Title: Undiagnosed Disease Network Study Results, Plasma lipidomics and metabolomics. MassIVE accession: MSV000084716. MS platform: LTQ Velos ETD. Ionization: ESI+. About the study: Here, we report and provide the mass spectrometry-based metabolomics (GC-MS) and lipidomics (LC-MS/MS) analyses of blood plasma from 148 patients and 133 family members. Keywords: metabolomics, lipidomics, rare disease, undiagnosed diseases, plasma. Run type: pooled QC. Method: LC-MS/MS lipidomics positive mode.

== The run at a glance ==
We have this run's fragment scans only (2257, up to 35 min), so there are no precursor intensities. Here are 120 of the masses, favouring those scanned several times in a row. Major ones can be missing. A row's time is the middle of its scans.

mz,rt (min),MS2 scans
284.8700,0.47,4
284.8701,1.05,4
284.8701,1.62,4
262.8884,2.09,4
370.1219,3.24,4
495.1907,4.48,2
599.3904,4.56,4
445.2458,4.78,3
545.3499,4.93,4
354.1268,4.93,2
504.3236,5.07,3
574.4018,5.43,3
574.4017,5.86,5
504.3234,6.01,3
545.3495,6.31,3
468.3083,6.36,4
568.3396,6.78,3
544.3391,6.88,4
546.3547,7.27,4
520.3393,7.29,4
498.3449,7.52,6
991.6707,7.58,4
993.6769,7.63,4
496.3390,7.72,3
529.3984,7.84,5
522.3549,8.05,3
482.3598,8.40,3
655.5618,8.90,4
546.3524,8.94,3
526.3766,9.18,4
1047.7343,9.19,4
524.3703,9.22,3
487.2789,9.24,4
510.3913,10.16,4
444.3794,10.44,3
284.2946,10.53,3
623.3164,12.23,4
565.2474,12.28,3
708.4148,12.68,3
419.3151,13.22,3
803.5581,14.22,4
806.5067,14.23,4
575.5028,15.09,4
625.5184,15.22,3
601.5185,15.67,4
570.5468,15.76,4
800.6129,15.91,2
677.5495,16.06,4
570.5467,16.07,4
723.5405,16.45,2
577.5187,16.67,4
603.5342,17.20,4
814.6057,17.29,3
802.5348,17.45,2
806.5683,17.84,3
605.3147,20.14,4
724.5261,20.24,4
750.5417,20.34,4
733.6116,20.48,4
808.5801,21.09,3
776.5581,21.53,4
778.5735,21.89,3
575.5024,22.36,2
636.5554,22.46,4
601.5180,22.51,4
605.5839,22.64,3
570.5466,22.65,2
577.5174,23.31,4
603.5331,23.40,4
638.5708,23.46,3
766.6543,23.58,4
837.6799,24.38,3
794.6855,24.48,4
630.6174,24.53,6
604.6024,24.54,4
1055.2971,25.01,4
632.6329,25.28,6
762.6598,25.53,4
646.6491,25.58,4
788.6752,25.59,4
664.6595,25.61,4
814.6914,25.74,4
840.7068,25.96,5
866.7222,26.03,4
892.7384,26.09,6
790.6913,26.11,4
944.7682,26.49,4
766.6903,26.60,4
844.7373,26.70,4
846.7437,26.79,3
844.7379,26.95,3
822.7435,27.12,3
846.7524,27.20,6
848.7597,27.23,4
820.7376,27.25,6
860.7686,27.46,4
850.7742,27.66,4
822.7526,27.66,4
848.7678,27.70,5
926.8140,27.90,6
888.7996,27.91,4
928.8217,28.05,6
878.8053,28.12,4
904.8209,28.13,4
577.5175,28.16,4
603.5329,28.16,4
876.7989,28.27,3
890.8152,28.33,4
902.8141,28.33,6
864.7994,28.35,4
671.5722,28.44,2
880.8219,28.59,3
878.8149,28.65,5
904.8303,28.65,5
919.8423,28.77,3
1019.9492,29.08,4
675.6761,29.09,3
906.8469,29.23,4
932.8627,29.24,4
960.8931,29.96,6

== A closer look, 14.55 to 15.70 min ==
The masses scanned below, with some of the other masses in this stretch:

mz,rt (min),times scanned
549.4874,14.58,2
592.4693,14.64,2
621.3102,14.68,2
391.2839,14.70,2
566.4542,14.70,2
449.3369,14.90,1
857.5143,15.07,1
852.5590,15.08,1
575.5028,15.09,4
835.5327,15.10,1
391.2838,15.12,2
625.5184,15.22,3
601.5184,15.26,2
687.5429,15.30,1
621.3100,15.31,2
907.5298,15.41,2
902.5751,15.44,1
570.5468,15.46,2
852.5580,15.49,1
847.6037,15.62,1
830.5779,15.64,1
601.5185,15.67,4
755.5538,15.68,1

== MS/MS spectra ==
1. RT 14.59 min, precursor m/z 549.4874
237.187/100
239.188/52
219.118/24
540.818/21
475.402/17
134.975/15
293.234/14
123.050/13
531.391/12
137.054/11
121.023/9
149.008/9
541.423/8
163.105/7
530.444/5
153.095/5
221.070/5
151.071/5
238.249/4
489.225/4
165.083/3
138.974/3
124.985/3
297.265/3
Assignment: The ion is C35H65O4+. This scan alone may not settle the call.

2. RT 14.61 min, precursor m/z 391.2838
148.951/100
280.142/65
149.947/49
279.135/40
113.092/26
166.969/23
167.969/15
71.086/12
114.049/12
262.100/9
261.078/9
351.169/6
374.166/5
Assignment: Tentative composition C24H39O4+. Some main peaks are unassigned, so the spectrum may be mixed.

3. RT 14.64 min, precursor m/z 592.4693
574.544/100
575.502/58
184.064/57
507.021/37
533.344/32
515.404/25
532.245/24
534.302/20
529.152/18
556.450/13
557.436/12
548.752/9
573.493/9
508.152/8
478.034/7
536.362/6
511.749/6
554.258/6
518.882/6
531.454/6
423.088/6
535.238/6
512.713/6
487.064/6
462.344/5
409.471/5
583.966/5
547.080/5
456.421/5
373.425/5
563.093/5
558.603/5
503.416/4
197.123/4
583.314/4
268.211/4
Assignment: The ion is C32H67NO6P+. This scan alone may not settle the call. Some main peaks are unassigned, so the spectrum may be mixed.

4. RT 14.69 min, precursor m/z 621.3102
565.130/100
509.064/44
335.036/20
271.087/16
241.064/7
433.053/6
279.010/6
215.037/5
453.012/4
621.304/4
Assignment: The ion is C33H51O7P2+. This scan alone may not settle the call. Some main peaks are unassigned, so the spectrum may be mixed.

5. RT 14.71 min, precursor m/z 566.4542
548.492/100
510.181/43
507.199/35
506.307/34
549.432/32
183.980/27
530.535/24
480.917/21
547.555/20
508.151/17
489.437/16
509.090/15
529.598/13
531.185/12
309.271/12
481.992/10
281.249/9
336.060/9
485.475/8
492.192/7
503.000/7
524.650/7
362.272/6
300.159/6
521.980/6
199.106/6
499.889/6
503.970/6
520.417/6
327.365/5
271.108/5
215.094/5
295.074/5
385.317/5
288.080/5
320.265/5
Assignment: The ion is C30H65NO6P+. This scan alone may not settle the call. Some main peaks are unassigned, so the spectrum may be mixed.

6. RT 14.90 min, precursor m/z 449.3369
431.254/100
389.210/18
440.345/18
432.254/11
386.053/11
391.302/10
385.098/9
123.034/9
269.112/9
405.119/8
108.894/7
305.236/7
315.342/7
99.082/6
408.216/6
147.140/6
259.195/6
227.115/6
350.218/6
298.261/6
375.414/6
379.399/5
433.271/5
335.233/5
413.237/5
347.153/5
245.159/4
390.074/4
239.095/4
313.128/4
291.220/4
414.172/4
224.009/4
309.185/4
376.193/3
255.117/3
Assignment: Tentative composition C26H45N2O4+. This scan alone may not settle the call. Some main peaks are unassigned, so the spectrum may be mixed.

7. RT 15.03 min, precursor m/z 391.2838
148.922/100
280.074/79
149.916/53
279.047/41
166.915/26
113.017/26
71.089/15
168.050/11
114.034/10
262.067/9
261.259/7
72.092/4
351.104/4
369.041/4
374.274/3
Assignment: Tentative composition C24H39O4+. This scan alone may not settle the call. Some main peaks are unassigned, so the spectrum may be mixed.

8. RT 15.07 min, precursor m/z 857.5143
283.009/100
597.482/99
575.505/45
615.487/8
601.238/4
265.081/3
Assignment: Likely formula C43H79O13P ([M+Na]+, ion C43H79NaO13P+). Likely class: Glycerophospholipids. This scan alone may not settle the call.
Annotated peaks:
- 283.009 C11H7O9+
- 575.505 C37H67O4+
- 615.487 C37H69NaO3P+

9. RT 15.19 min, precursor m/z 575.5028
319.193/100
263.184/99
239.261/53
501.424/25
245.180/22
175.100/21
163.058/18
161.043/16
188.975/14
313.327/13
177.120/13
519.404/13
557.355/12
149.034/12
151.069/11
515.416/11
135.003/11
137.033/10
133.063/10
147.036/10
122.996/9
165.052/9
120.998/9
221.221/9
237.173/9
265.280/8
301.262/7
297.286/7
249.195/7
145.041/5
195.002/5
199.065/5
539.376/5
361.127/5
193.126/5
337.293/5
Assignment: Tentative composition C37H67O4+. This scan alone may not settle the call. Some main peaks are unassigned, so the spectrum may be mixed.

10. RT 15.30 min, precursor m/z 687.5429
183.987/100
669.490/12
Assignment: The ion is C38H76N2O6P+. This scan alone may not settle the call.

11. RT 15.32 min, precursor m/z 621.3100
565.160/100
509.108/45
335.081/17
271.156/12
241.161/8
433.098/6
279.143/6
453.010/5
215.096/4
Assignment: The ion is C33H51O7P2+. This scan alone may not settle the call. Some main peaks are unassigned, so the spectrum may be mixed.

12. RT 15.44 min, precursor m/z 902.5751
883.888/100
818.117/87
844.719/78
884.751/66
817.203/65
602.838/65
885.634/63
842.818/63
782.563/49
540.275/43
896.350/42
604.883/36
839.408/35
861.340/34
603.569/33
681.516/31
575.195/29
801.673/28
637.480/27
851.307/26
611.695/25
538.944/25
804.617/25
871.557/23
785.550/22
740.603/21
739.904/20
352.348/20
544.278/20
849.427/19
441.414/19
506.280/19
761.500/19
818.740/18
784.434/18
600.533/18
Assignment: The ion is C47H85NO13P+. Another ion of the same compound would help confirm this. Some main peaks are unassigned, so the spectrum may be mixed.

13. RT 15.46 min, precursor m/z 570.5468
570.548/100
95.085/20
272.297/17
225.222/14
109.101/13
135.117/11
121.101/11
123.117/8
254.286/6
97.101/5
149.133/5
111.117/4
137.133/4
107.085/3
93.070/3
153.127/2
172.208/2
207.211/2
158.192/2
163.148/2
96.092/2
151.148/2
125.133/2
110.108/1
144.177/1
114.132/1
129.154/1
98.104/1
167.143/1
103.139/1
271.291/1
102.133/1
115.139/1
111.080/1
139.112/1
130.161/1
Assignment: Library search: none. No confident formula. Low-mass fragments fit 163.148 C12H19+, 153.127 C10H17O+, 151.148 C11H19+, 149.133 C11H17+, 137.133 C10H17+, 135.117 C10H15+, 125.133 C9H17+, 123.117 C9H15+, 121.101 C9H13+, 111.117 C8H15+, 109.101 C8H13+, 107.085 C8H11+, 97.101 C7H13+, 95.085 C7H11+, 93.070 C7H9+.

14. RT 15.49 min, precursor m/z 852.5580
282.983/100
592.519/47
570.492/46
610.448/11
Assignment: Tentative composition C43H83NO13P+. Another ion of the same compound would help confirm this.

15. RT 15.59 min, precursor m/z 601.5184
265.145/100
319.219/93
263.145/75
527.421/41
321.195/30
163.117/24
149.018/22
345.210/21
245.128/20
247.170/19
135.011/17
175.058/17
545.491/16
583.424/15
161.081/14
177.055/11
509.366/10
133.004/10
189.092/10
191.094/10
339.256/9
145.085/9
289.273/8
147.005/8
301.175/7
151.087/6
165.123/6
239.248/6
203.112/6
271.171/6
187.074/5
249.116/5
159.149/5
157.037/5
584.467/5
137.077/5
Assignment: Tentative composition C39H69O4+. This scan alone may not settle the call. Some main peaks are unassigned, so the spectrum may be mixed.

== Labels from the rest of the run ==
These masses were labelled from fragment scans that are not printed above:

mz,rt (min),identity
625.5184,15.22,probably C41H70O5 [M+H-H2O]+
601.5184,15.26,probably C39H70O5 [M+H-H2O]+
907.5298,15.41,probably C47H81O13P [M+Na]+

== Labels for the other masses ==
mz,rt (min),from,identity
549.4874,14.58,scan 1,probably C35H65O4+
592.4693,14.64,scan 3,probably C32H67NO6P+ (the spectrum may be mixed)
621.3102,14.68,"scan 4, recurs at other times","probably C33H51O7P2+ (the spectrum may be mixed) (perhaps background, or a peak's tail)"
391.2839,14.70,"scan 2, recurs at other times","tentatively C24H39O4+ (the spectrum may be mixed) (perhaps background, or a peak's tail)"
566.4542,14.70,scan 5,probably C30H65NO6P+ (the spectrum may be mixed)
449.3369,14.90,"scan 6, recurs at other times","tentatively C26H45N2O4+ (the spectrum may be mixed) (perhaps background, or a peak's tail)"
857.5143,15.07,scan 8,probably C43H79O13P [M+Na]+
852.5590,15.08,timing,probably [M+NH4]+ of the molecule that gives 857.5143 (C43H79O13P)
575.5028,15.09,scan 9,tentatively C37H67O4+ (the spectrum may be mixed)
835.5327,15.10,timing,probably [M+H]+ of the molecule that gives 857.5143 (C43H79O13P)
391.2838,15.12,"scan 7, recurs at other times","tentatively C24H39O4+ (the spectrum may be mixed) (perhaps background, or a peak's tail)"
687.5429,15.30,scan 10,probably C38H76N2O6P+
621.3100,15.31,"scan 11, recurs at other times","probably C33H51O7P2+ (the spectrum may be mixed) (perhaps background, or a peak's tail)"
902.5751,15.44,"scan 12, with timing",probably [M+NH4]+ of the molecule that gives 907.5298 (C47H81O13P)
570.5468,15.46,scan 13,not assigned
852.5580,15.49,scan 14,tentatively C43H83NO13P+
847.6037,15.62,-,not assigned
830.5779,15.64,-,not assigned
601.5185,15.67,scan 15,tentatively C39H69O4+ (the spectrum may be mixed)
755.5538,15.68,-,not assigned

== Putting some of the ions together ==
- At 15.07 min, 3 masses probably come from one molecule, C43H79O13P: 857.5143 [M+Na]+, 835.5327 [M+H]+ and 852.5590 [M+NH4]+.
- At 15.41 min, 2 masses probably come from one molecule, C47H81O13P: 907.5298 [M+Na]+ and 902.5751 [M+NH4]+.